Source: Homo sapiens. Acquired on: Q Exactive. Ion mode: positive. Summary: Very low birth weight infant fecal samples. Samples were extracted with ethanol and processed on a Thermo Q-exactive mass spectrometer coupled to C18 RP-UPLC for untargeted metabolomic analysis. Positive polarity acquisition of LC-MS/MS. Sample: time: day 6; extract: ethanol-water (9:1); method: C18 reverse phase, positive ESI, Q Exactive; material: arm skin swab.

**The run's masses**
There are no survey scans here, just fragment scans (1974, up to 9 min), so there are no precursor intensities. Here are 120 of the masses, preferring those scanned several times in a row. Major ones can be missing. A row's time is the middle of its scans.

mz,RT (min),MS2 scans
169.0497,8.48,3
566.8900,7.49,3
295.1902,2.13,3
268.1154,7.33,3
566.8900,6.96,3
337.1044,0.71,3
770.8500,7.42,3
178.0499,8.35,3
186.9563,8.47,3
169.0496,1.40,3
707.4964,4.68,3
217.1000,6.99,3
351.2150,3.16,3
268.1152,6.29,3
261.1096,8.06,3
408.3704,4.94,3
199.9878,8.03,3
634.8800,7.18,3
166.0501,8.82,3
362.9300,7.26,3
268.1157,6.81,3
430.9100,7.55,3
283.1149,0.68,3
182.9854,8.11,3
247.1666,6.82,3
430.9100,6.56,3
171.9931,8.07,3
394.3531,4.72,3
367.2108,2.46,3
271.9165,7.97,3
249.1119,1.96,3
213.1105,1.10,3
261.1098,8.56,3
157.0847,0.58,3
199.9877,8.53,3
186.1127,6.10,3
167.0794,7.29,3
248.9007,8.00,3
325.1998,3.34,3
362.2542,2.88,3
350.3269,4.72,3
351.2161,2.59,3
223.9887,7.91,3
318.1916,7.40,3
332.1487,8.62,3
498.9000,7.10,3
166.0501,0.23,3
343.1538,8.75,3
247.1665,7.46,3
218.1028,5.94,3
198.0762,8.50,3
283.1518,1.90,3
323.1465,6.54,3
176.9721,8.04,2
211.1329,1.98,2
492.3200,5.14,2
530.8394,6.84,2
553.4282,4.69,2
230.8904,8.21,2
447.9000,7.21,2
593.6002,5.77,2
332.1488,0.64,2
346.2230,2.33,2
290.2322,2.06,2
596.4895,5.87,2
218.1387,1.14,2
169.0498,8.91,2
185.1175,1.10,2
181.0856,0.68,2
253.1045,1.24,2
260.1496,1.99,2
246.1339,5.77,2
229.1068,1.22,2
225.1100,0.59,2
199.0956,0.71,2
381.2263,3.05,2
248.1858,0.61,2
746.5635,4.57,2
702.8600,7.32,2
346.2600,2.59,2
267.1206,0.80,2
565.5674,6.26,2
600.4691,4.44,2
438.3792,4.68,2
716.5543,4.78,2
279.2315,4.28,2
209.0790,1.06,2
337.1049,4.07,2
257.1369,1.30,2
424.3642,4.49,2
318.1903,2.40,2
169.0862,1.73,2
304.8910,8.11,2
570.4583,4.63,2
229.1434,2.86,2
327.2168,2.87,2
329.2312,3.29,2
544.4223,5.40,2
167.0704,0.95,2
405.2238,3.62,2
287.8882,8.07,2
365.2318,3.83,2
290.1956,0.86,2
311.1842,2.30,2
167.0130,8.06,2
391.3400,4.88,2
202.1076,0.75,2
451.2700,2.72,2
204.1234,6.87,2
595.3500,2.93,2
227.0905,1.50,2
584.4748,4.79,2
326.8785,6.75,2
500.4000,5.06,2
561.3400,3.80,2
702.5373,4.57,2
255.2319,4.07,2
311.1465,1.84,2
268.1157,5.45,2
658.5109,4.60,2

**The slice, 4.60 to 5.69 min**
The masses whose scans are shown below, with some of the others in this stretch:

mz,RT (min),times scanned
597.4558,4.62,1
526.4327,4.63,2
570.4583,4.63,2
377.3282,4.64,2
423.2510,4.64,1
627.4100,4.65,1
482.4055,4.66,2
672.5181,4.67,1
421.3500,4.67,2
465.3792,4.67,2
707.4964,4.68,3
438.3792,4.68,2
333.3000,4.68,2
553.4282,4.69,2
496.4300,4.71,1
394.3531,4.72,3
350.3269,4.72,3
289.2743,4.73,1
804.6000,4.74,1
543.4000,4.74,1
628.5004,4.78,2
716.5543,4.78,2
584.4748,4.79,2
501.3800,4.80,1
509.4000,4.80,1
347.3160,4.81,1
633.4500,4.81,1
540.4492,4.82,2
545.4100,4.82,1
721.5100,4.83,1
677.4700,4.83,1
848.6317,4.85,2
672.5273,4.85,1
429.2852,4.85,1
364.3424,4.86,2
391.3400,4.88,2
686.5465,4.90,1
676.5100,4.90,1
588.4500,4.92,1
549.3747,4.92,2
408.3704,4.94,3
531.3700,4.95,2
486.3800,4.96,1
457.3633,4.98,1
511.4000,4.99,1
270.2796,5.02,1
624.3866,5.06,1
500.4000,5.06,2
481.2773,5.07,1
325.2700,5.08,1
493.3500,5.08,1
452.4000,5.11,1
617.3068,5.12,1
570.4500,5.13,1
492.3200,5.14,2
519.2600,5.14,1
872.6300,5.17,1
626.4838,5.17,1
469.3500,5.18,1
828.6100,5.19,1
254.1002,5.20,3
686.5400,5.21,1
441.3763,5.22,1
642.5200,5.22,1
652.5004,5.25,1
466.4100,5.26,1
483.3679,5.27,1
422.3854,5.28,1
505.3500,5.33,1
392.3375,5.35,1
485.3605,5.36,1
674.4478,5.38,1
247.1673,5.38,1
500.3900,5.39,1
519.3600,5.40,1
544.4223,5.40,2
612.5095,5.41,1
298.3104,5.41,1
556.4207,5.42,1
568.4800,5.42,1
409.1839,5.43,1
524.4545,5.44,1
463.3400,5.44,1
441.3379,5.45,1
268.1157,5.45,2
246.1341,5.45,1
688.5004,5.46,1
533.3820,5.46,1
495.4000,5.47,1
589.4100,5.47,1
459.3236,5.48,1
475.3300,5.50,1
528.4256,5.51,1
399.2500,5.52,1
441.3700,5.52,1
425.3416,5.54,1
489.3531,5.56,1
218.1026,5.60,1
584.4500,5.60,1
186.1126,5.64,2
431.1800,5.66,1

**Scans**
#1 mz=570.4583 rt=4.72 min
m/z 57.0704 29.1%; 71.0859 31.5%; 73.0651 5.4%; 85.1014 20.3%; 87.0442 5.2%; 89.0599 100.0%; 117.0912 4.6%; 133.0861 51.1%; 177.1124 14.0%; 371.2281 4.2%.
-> Tentatively CCCCCCCCCCCCCOCCOCCOCCOCCOCCOCCOCCOCCO or a related isomer (C29H60O9, [M+NH4]+). Class: Organooxygen compounds.
Possible structures for C29H60O9 [M+NH4]+ (probability): CCCCCCCCCCCCCOCCOCCOCCOCCOCCOCCOCCOCCO 41%; CC(C)CCCCCCCCCCOCCOCCOCCOCCOCCOCCOCCOCCO 10%; something else 49%
Annotated peaks: 57.0704 C4H9+; 71.0859 C5H11+; 73.0651 C4H9O+; 85.1014 C6H13+; 87.0442 C4H7O2+; 89.0599 C4H9O2+; 117.0912 C6H13O2+; 133.0861 C6H13O3+; 177.1124 C8H17O4+; 371.2281 C16H35O9+

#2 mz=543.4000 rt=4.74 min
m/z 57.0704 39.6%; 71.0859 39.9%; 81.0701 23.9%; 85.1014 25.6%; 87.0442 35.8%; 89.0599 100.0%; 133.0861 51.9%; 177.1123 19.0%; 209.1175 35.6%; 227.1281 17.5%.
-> Fragments with one fitting formula: 89.0599 C4H9O2+, 87.0442 C4H7O2+, 85.1014 C6H13+, 81.0701 C6H9+, 71.0859 C5H11+, 57.0704 C4H9+. Ranked ion formulas (unconfirmed): C29H55N2O7+, score 0.20. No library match.

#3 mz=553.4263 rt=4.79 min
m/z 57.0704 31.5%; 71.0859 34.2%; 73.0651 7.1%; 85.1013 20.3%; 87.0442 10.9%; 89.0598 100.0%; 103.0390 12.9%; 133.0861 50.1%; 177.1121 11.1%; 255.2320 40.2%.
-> Appears at about the same time as scan 1, and together they fit one molecule, C29H60O9, as [M+NH4]+ there and [M+H]+ here. The ion is then C29H61O9+.
Possible structures for C29H60O9 [M+H]+ (probability): CCCCCCCCCCCCCOCCOCCOCCOCCOCCOCCOCCOCCO 8%; CCCCCCCCCCCCOCC(C)OCCOCCOCCOCCOCCOCCOCCO 6%; something else 86%
Annotated peaks: 57.0704 C4H9+; 71.0859 C5H11+; 73.0651 C4H9O+; 85.1013 C6H13+; 87.0442 C4H7O2+; 89.0598 C4H9O2+; 103.0390 C4H7O3+; 133.0861 C6H13O3+; 177.1121 C8H17O4+; 255.2320 C16H31O2+

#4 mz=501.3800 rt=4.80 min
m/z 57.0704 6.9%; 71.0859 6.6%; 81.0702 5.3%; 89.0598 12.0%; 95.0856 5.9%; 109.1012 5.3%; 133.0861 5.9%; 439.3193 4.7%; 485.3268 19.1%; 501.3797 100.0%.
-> Fragments with one fitting formula: 109.1012 C8H13+, 95.0856 C7H11+, 89.0598 C4H9O2+, 81.0702 C6H9+, 71.0859 C5H11+, 57.0704 C4H9+. No formula scored well. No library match.

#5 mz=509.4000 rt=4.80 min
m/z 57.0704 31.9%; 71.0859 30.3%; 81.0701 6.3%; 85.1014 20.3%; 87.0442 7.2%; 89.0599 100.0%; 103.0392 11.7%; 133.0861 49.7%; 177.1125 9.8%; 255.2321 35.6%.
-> Fragments with one fitting formula: 103.0392 C4H7O3+, 89.0599 C4H9O2+, 87.0442 C4H7O2+, 85.1014 C6H13+, 81.0701 C6H9+, 71.0859 C5H11+, 57.0704 C4H9+. No formula scored well. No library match.

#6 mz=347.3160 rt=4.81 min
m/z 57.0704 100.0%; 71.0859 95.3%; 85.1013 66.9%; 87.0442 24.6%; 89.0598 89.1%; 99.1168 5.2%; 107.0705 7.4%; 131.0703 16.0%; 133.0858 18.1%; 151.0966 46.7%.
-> Tentatively 2-[2-(2-tetradecoxyethoxy)ethoxy]ethanol, CCCCCCCCCCCCCCOCCOCCOCCO or a related isomer (C20H42O4, [M+H]+). Class: Organooxygen compounds.
Annotated peaks: 57.0704 C4H9+; 71.0859 C5H11+; 85.1013 C6H13+; 87.0442 C4H7O2+; 99.1168 C7H15+; 107.0705 C4H11O3+; 131.0703 C6H11O3+; 151.0966 C6H15O4+

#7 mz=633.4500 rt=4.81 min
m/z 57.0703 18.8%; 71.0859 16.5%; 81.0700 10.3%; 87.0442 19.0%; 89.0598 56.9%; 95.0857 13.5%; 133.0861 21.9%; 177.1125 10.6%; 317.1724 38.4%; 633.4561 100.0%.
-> Fragments with one fitting formula: 95.0857 C7H11+, 89.0598 C4H9O2+, 87.0442 C4H7O2+, 81.0700 C6H9+, 71.0859 C5H11+, 57.0703 C4H9+. Ranked ion formulas (unconfirmed): C34H66O8P+, score 0.47. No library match.

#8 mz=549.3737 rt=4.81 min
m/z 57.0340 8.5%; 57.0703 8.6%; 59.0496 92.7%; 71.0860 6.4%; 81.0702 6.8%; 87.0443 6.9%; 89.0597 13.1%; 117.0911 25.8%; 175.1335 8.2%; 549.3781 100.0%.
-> Ion formula probably C30H54NaO7+. This ion alone may not settle the call.
Annotated peaks: 57.0340 C3H5O+; 57.0703 C4H9+; 59.0496 C3H7O+; 71.0860 C5H11+; 81.0702 C6H9+; 87.0443 C4H7O2+; 117.0911 C6H13O2+; 175.1335 C9H19O3+; 549.3781 C30H54NaO7+ precursor

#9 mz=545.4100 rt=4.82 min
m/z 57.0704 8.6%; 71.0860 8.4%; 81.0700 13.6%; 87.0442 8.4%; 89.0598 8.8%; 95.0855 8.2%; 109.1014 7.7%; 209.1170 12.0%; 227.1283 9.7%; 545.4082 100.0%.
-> Fragments with one fitting formula: 109.1014 C8H13+, 95.0855 C7H11+, 89.0598 C4H9O2+, 87.0442 C4H7O2+, 81.0700 C6H9+, 71.0860 C5H11+, 57.0704 C4H9+. No formula scored well. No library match.

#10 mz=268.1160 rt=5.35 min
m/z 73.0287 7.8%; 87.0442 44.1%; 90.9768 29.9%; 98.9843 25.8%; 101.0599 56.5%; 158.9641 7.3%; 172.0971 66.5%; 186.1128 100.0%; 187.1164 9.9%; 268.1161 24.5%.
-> Likely formula C11H19NO5 ([M+Na]+, ion C11H19NNaO5+). Class: Carboxylic acids and derivatives. This ion alone may not settle the call.
Annotated peaks: 73.0287 C3H5O2+; 87.0442 C4H7O2+; 101.0599 C5H9O2+; 172.0971 C8H14NO3+ (C3H5NaO2 lost); 186.1128 C9H16NO3+ (C2H3NaO2 lost); 268.1161 C11H19NNaO5+ precursor

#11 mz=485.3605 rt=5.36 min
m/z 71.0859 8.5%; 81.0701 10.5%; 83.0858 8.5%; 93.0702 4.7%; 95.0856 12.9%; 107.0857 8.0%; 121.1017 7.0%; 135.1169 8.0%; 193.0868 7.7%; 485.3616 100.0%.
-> Ion formula probably C29H50NaO4+.
Annotated peaks: 71.0859 C5H11+; 81.0701 C6H9+; 83.0858 C6H11+; 93.0702 C7H9+; 95.0856 C7H11+; 107.0857 C8H11+; 135.1169 C10H15+; 193.0868 C11H13O3+; 485.3616 C29H50NaO4+ precursor

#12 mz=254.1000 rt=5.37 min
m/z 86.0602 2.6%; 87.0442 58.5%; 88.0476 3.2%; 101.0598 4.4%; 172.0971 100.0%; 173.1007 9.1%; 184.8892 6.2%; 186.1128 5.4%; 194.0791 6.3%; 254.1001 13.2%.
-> [M+Na]+ of C10H17NO5; best candidate, uncertain: 2-[acetyl(2-acetyloxyethyl)amino]ethyl acetate, CC(=O)OCCN(CCOC(C)=O)C(C)=O.
Possible structures for C10H17NO5 [M+Na]+ (probability): 2-[acetyl(2-acetyloxyethyl)amino]ethyl acetate, CC(=O)OCCN(CCOC(C)=O)C(C)=O 65%; something else 35%
Annotated peaks: 87.0442 C4H7O2+; 101.0598 C5H9O2+; 172.0971 C8H14NO3+ (C2H3NaO2 lost); 186.1128 C9H16NO3+ (CHNaO2 lost); 194.0791 C8H13NNaO3+ (C2H4O2 lost); 254.1001 C10H17NNaO5+ precursor

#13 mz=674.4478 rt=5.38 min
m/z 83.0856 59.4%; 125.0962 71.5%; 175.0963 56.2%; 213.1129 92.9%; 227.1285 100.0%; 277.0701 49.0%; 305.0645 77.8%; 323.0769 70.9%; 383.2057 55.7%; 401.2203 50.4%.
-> Fragments with one fitting formula: 83.0856 C6H11+. No formula scored well. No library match.

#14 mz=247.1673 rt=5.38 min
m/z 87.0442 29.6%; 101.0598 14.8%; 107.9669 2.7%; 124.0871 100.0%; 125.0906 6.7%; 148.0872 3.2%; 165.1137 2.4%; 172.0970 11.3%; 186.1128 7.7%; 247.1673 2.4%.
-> Ion formula probably C12H19N6+. This ion alone may not settle the call.
Annotated peaks: 124.0871 C6H10N3+; 247.1673 C12H19N6+ precursor

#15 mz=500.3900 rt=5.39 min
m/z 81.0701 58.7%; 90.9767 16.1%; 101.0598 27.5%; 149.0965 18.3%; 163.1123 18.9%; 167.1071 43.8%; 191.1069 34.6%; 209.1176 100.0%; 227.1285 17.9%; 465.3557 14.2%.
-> Fragments with one fitting formula: 163.1123 C11H15O+, 81.0701 C6H9+. No formula scored well. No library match.

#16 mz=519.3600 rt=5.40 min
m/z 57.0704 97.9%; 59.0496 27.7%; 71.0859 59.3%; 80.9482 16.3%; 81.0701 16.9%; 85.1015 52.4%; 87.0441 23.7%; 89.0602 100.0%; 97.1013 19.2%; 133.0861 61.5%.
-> Fragments with one fitting formula: 97.1013 C7H13+, 89.0602 C4H9O2+, 87.0441 C4H7O2+, 85.1015 C6H13+, 81.0701 C6H9+, 71.0859 C5H11+, 59.0496 C3H7O+, 57.0704 C4H9+. No formula scored well. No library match.

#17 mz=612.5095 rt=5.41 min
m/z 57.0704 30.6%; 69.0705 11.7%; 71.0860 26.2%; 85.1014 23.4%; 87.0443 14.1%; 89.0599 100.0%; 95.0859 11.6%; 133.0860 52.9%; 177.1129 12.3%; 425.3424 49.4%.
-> Likely formula C32H66O9 ([M+NH4]+, ion C32H70NO9+).
Possible structures for C32H66O9 [M+NH4]+ (probability): CCCCCCCCCCCCCCCCOCCOCCOCCOCCOCCOCCOCCOCCO 47%; something else 53%
Annotated peaks: 57.0704 C4H9+; 69.0705 C5H9+; 71.0860 C5H11+; 85.1014 C6H13+; 87.0443 C4H7O2+; 95.0859 C7H11+

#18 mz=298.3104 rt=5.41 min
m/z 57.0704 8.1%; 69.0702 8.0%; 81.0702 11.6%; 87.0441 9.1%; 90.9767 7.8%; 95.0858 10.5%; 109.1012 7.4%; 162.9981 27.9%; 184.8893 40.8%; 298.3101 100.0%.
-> Ion formula probably C19H40NO+.

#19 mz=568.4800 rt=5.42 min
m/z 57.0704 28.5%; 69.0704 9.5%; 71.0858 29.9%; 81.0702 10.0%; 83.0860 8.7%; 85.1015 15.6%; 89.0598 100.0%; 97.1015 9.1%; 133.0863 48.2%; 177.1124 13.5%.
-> Tentatively CCCCCCCCCCCCCCCCOCCOCCOCCOCCOCCOCCOCCO or a related isomer (C30H62O8, [M+NH4]+). Class: Organooxygen compounds.
Annotated peaks: 57.0704 C4H9+; 69.0704 C5H9+; 71.0858 C5H11+; 81.0702 C6H9+; 83.0860 C6H11+; 85.1015 C6H13+; 97.1015 C7H13+

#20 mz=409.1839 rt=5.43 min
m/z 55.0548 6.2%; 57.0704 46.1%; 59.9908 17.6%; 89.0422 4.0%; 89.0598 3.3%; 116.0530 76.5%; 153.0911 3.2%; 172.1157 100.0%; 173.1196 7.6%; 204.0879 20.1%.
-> Fragments with one fitting formula: 57.0704 C4H9+, 55.0548 C4H7+. No formula scored well. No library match.

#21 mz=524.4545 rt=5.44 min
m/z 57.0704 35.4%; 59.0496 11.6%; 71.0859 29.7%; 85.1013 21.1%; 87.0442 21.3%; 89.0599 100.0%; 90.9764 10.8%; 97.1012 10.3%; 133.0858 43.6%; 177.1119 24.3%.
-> Tentatively CCCCCCCCCCCCCCCCOCCOCCOCCOCCOCCOCCO or a related isomer (C28H58O7, [M+NH4]+). Class: Organooxygen compounds.
Annotated peaks: 57.0704 C4H9+; 59.0496 C3H7O+; 71.0859 C5H11+; 85.1013 C6H13+; 87.0442 C4H7O2+; 97.1012 C7H13+

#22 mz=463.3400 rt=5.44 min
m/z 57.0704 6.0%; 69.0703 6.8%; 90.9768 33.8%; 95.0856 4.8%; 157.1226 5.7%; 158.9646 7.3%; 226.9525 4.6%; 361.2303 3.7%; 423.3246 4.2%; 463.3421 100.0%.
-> Fragments with one fitting formula: 95.0856 C7H11+, 69.0703 C5H9+, 57.0704 C4H9+. No formula scored well. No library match.

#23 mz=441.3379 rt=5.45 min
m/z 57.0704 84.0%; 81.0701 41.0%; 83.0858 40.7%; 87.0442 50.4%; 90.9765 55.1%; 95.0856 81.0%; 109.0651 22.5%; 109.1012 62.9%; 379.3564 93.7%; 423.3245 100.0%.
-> Likely formula C29H44O3 ([M+H]+, ion C29H45O3+). This scan alone may not settle the call.
Annotated peaks: 57.0704 C4H9+; 81.0701 C6H9+; 83.0858 C6H11+; 87.0442 C4H7O2+; 95.0856 C7H11+; 109.0651 C7H9O+; 109.1012 C8H13+; 423.3245 C29H43O2+ (H2O lost)

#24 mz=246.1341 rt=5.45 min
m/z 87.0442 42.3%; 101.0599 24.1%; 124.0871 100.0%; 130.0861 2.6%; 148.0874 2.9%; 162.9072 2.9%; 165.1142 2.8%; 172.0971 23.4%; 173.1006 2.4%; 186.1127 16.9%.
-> Elutes with scan 10, and together they fit one molecule, C11H19NO5, as [M+Na]+ there and [M+H]+ here. That would make the ion C11H20NO5+.
Possible structures for C11H19NO5 [M+H]+ (probability): CCC(=O)OCCN(CCOC(C)=O)C(C)=O (in silico) 14%; CCC(=O)N(CCOC(C)=O)CCOC(C)=O (in silico) 5%; something else 81%
Annotated peaks: 87.0442 C4H7O2+; 101.0599 C5H9O2+; 172.0971 C8H14NO3+ (C3H6O2 lost); 186.1127 C9H16NO3+ (C2H4O2 lost)

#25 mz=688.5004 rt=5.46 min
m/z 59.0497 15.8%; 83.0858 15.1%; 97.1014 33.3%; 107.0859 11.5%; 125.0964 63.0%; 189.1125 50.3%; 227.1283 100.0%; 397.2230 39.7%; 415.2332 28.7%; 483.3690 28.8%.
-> Ion formula probably C37H70NO10+.
Annotated peaks: 59.0497 C3H7O+; 83.0858 C6H11+; 97.1014 C7H13+; 107.0859 C8H11+; 189.1125 C9H17O4+; 227.1283 C12H19O4+; 415.2332 C21H35O8+; 483.3690 C28H51O6+

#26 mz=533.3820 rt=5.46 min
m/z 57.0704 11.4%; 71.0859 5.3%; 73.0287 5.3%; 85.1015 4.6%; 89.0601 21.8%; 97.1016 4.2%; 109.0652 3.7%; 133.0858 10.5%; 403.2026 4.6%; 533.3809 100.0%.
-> Likely formula C30H54O6 ([M+Na]+, ion C30H54NaO6+). This scan alone may not settle the call.
Annotated peaks: 57.0704 C4H9+; 71.0859 C5H11+; 73.0287 C3H5O2+; 85.1015 C6H13+; 97.1016 C7H13+; 109.0652 C7H9O+; 533.3809 C30H54NaO6+ precursor

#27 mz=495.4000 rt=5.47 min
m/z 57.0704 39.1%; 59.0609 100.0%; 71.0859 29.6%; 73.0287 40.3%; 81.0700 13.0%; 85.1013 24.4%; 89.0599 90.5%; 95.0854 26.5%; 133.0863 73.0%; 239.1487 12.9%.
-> Fragments with one fitting formula: 95.0854 C7H11+, 89.0599 C4H9O2+, 85.1013 C6H13+, 81.0700 C6H9+, 73.0287 C3H5O2+, 71.0859 C5H11+, 59.0609 C2H7N2+, 57.0704 C4H9+. No formula scored well. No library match.

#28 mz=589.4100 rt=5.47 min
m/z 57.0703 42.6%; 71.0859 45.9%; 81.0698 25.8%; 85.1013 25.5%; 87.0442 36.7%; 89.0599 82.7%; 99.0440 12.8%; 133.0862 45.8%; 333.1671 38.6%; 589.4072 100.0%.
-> Appears at about the same time as scan 19, and the two masses fit one molecule, C30H62O8, as [M+NH4]+ there and [M+K]+ here. Without that clue: Ion formula probably C33H58NaO7+. This scan alone may not settle the call.
Annotated peaks: 57.0703 C4H9+; 71.0859 C5H11+; 81.0698 C6H9+; 85.1013 C6H13+; 87.0442 C4H7O2+; 99.0440 C5H7O2+; 333.1671 C17H26NaO5+; 589.4072 C33H58NaO7+ precursor

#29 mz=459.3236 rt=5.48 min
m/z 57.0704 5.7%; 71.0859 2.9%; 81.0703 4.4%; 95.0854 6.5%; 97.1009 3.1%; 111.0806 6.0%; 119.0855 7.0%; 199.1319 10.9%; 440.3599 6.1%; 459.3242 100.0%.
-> Fragments with one fitting formula: 119.0855 C9H11+, 97.1009 C7H13+, 95.0854 C7H11+, 81.0703 C6H9+, 71.0859 C5H11+, 57.0704 C4H9+. Ranked ion formulas (unconfirmed): C25H48O5P+, score 0.15; C27H43N2O4+, score 0.10. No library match.

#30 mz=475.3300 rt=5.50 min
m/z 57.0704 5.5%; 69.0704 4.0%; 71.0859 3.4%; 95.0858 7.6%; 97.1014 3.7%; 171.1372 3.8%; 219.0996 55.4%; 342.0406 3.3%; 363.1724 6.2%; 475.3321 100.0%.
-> Fragments with one fitting formula: 97.1014 C7H13+, 95.0858 C7H11+, 71.0859 C5H11+, 69.0704 C5H9+, 57.0704 C4H9+. No formula scored well. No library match.

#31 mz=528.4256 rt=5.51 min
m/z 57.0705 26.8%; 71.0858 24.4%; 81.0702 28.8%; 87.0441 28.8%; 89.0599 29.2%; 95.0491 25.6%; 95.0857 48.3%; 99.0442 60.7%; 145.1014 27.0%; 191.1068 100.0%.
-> Comes out with scan 26, and the two masses fit one molecule, C30H54O6, as [M+Na]+ there and [M+NH4]+ here. The ion is then C30H58NO6+.
Annotated peaks: 57.0705 C4H9+; 71.0858 C5H11+; 81.0702 C6H9+; 87.0441 C4H7O2+; 95.0491 C6H7O+; 95.0857 C7H11+; 99.0442 C5H7O2+; 145.1014 C11H13+; 191.1068 C12H15O2+

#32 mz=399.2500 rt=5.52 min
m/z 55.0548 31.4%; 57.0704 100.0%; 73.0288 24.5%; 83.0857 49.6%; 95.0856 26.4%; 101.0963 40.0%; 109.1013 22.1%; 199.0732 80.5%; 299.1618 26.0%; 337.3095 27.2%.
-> [M+H]+ of C18H39O7P, probably Tri(butoxyethyl)phosphate, CCCCOCCOP(=O)(OCCOCCCC)OCCOCCCC.
Possible structures for C18H39O7P [M+H]+ (probability): Tri(butoxyethyl)phosphate, CCCCOCCOP(=O)(OCCOCCCC)OCCOCCCC 85%; something else 15%
Annotated peaks: 55.0548 C4H7+; 57.0704 C4H9+; 73.0288 C3H5O2+; 83.0857 C6H11+; 95.0856 C7H11+; 101.0963 C6H13O+; 109.1013 C8H13+; 199.0732 C6H16O5P+; 299.1618 C12H28O6P+

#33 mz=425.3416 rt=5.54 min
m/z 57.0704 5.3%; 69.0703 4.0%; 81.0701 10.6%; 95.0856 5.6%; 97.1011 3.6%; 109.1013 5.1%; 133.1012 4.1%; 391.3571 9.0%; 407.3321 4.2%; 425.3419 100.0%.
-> Ion formula probably C29H45O2+.
Annotated peaks: 57.0704 C4H9+; 69.0703 C5H9+; 81.0701 C6H9+; 95.0856 C7H11+; 97.1011 C7H13+; 109.1013 C8H13+; 133.1012 C10H13+; 407.3321 C29H43O+ (H2O lost); 425.3419 C29H45O2+ precursor

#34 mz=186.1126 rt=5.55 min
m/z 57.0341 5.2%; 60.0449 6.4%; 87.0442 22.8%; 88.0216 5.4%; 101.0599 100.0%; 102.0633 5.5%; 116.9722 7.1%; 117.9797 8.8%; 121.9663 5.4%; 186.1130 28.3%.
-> Ion formula probably C9H16NO3+.
Annotated peaks: 57.0341 C3H5O+; 60.0449 C2H6NO+; 87.0442 C4H7O2+ (C5H9NO lost); 101.0599 C5H9O2+ (C4H7NO lost); 186.1130 C9H16NO3+ precursor

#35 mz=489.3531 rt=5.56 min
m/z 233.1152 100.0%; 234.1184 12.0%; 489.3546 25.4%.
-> Likely formula C28H50O5 ([M+Na]+, ion C28H50NaO5+).
Annotated peaks: 233.1152 C12H18NaO3+; 489.3546 C28H50NaO5+ precursor

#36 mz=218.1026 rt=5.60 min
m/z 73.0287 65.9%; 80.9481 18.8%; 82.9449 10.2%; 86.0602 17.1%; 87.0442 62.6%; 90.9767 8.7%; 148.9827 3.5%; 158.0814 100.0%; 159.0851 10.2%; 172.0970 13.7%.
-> Likely formula C9H15NO5 ([M+H]+, ion C9H16NO5+).
Possible structures for C9H15NO5 [M+H]+ (probability): 2-[2-acetyloxyethyl(formyl)amino]ethyl acetate, CC(=O)OCCN(C=O)CCOC(C)=O 11%; something else 89%
Annotated peaks: 73.0287 C3H5O2+; 86.0602 C4H8NO+; 87.0442 C4H7O2+; 158.0814 C7H12NO3+ (C2H4O2 lost); 172.0970 C8H14NO3+ (CH2O2 lost)

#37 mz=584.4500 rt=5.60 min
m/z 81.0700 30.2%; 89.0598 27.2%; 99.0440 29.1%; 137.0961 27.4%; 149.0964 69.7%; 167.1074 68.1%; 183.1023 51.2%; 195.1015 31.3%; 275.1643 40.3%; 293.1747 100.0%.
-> Ion formula probably C33H62NO7+.
Annotated peaks: 81.0700 C6H9+; 99.0440 C5H7O2+; 137.0961 C9H13O+; 149.0964 C10H13O+; 167.1074 C10H15O2+; 183.1023 C10H15O3+; 195.1015 C11H15O3+; 275.1643 C17H23O3+; 293.1747 C17H25O4+

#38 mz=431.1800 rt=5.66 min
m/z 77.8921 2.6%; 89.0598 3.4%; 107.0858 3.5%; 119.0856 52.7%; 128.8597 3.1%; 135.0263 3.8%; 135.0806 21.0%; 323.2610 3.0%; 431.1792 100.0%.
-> Fragments with one fitting formula: 119.0856 C9H11+, 107.0858 C8H11+, 89.0598 C4H9O2+. No formula scored well. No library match.

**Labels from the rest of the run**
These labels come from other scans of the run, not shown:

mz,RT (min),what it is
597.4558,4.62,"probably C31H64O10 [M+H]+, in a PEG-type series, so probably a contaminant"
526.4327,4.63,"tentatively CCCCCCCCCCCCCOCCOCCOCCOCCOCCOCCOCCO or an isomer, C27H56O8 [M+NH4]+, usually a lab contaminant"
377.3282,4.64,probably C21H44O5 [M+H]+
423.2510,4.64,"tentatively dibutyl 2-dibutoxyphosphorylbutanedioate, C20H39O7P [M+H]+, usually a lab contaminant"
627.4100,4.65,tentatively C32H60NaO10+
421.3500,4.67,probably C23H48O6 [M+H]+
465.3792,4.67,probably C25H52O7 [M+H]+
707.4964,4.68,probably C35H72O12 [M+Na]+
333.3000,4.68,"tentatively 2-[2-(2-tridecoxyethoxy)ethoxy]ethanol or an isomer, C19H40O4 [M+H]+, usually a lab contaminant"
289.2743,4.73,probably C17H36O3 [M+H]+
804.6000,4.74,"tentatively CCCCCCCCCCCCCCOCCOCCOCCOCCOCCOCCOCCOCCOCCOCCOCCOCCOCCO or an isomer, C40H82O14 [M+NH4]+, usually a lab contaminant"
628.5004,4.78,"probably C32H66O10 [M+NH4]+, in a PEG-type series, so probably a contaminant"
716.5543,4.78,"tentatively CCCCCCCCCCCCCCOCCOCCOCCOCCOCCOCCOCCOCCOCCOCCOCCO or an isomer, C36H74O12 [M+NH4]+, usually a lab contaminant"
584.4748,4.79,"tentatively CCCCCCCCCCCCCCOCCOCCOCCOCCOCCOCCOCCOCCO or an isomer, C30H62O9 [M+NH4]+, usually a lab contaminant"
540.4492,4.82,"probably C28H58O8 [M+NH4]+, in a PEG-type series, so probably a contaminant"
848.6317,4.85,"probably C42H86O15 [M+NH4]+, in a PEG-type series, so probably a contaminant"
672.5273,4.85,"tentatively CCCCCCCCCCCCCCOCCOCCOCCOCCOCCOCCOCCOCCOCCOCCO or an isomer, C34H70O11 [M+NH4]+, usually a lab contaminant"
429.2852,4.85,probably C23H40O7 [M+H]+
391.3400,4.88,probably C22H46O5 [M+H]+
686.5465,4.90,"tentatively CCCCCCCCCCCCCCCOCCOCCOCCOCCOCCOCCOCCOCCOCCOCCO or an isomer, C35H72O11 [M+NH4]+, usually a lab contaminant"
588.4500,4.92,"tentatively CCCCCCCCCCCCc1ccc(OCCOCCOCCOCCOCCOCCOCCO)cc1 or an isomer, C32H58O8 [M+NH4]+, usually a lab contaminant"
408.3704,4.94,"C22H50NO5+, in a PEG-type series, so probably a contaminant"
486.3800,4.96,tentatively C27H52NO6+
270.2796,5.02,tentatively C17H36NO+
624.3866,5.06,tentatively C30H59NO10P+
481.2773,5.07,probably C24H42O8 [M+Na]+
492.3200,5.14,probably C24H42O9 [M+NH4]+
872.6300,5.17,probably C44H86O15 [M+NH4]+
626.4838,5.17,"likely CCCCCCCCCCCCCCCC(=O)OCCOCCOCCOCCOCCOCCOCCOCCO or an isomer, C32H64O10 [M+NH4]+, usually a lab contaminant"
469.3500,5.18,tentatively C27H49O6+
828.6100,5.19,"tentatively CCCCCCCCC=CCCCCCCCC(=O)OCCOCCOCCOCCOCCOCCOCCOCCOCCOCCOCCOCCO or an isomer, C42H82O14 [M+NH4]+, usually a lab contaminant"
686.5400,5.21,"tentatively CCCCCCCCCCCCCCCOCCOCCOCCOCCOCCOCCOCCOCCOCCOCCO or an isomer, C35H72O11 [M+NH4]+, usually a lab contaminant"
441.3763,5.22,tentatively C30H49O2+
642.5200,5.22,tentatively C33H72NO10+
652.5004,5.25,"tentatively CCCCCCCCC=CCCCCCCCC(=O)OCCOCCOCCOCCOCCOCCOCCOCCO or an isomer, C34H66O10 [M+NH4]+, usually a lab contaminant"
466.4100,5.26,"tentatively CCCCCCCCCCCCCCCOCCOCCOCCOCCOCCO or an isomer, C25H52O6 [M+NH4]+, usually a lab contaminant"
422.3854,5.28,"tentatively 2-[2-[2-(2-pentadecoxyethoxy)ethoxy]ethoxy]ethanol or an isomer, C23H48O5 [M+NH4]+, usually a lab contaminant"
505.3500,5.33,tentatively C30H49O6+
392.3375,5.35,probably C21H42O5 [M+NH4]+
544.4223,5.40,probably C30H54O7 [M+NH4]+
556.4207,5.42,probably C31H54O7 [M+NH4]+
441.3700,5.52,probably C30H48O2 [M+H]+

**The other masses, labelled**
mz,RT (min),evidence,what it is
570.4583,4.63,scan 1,"tentatively CCCCCCCCCCCCCOCCOCCOCCOCCOCCOCCOCCOCCO or an isomer, C29H60O9 [M+NH4]+, usually a lab contaminant"
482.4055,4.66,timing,probably [M+NH4]+ of the molecule that gives 465.3792 (C25H52O7)
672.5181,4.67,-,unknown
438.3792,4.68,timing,probably [M+NH4]+ of the molecule that gives 421.3500 (C23H48O6)
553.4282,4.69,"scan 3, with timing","probably [M+H]+ of the molecule that gives 570.4583 (tentatively CCCCCCCCCCCCCOCCOCCOCCOCCOCCOCCOCCOCCO or an isomer), usually a lab contaminant"
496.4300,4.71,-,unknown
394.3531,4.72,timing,probably [M+NH4]+ of the molecule that gives 377.3282 (C21H44O5)
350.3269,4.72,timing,"probably [M+NH4]+ of the molecule that gives 333.3000 (tentatively 2-[2-(2-tridecoxyethoxy)ethoxy]ethanol or an isomer), usually a lab contaminant"
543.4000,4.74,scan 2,unknown
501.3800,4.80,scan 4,unknown
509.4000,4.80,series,"probably a PEG-type polymer or detergent, in a series 44.026 Da apart in neutral mass"
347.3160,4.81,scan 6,"tentatively 2-[2-(2-tetradecoxyethoxy)ethoxy]ethanol or an isomer, C20H42O4 [M+H]+, usually a lab contaminant"
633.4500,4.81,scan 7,unknown
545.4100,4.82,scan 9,unknown
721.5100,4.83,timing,"probably [M+Na]+ of the molecule that gives 716.5543 (C36H74O12), usually a lab contaminant"
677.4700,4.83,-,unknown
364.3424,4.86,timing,"probably [M+NH4]+ of the molecule that gives 347.3160 (tentatively 2-[2-(2-tetradecoxyethoxy)ethoxy]ethanol or an isomer), usually a lab contaminant"
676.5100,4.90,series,"probably a PEG-type polymer or detergent, in a series 44.026 Da apart in neutral mass"
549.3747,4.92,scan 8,tentatively C30H54NaO7+
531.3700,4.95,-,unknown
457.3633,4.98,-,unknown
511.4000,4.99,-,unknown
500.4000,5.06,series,"probably a PEG-type polymer or detergent, in a series 44.026 Da apart in neutral mass"
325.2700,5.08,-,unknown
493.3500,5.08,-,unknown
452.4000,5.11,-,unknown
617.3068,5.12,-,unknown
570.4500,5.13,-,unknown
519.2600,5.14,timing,probably [M+2Na-H]+ of the molecule that gives 492.3200 (C24H42O9)
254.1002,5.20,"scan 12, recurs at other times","tentatively 2-[acetyl(2-acetyloxyethyl)amino]ethyl acetate, C10H17NO5 [M+Na]+, usually a lab contaminant (perhaps background, or a peak's tail)"
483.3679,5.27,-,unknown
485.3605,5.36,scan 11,tentatively C29H50NaO4+
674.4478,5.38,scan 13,unknown
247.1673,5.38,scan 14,tentatively C12H19N6+
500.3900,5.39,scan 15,unknown
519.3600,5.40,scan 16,unknown
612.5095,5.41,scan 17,probably C32H66O9 [M+NH4]+
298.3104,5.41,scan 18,tentatively C19H40NO+
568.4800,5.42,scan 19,"tentatively CCCCCCCCCCCCCCCCOCCOCCOCCOCCOCCOCCOCCO or an isomer, C30H62O8 [M+NH4]+, usually a lab contaminant"
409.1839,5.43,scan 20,unknown
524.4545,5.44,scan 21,"tentatively CCCCCCCCCCCCCCCCOCCOCCOCCOCCOCCOCCO or an isomer, C28H58O7 [M+NH4]+, usually a lab contaminant"
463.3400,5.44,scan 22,unknown
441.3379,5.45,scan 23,probably C29H44O3 [M+H]+
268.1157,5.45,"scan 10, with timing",probably [M+Na]+ of the molecule that gives 246.1341 (C11H19NO5)
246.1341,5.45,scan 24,probably C11H19NO5 [M+H]+
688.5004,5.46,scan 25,tentatively C37H70NO10+
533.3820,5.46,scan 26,probably C30H54O6 [M+Na]+
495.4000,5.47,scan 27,unknown
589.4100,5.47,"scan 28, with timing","tentatively C33H58NaO7+, though it may just be [M+K]+ of the molecule that gives 568.4800 (tentatively CCCCCCCCCCCCCCCCOCCOCCOCCOCCOCCOCCOCCO or an isomer), usually a lab contaminant"
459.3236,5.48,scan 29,unknown
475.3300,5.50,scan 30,unknown
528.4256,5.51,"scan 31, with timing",probably [M+NH4]+ of the molecule that gives 533.3820 (C30H54O6)
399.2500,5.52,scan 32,"likely Tri(butoxyethyl)phosphate, C18H39O7P [M+H]+, usually a lab contaminant"
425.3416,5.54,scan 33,tentatively C29H45O2+
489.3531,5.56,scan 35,probably C28H50O5 [M+Na]+
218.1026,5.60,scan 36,probably C9H15NO5 [M+H]+
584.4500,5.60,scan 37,tentatively C33H62NO7+
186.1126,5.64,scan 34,tentatively C9H16NO3+
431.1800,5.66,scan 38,unknown

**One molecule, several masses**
- At 4.63 min, 2 masses probably come from one molecule, tentatively CCCCCCCCCCCCCOCCOCCOCCOCCOCCOCCOCCOCCO or an isomer (C29H60O9), usually a lab contaminant: 570.4583 [M+NH4]+ and 553.4282 [M+H]+.
- At 4.64 min, 2 masses probably come from one molecule, C21H44O5: 377.3282 [M+H]+ and 394.3531 [M+NH4]+.
- At 4.67 min, 2 masses probably come from one molecule, C23H48O6: 421.3500 [M+H]+ and 438.3792 [M+NH4]+.
- At 4.67 min, 2 masses probably come from one molecule, C25H52O7: 465.3792 [M+H]+ and 482.4055 [M+NH4]+.
- At 4.68 min, 2 masses probably come from one molecule, tentatively 2-[2-(2-tridecoxyethoxy)ethoxy]ethanol or an isomer (C19H40O4), usually a lab contaminant: 333.3000 [M+H]+ and 350.3269 [M+NH4]+.
- At 4.78 min, 2 masses probably come from one molecule, tentatively CCCCCCCCCCCCCCOCCOCCOCCOCCOCCOCCOCCOCCOCCOCCOCCO or an isomer (C36H74O12), usually a lab contaminant: 716.5543 [M+NH4]+ and 721.5100 [M+Na]+.
- At 4.81 min, 2 masses probably come from one molecule, tentatively 2-[2-(2-tetradecoxyethoxy)ethoxy]ethanol or an isomer (C20H42O4), usually a lab contaminant: 347.3160 [M+H]+ and 364.3424 [M+NH4]+.
- At 5.14 min, 2 masses probably come from one molecule, C24H42O9: 492.3200 [M+NH4]+ and 519.2600 [M+2Na-H]+.
- At 5.45 min, 2 masses probably come from one molecule, C11H19NO5: 246.1341 [M+H]+ and 268.1157 [M+Na]+.
- At 5.46 min, 2 masses probably come from one molecule, C30H54O6: 533.3820 [M+Na]+ and 528.4256 [M+NH4]+.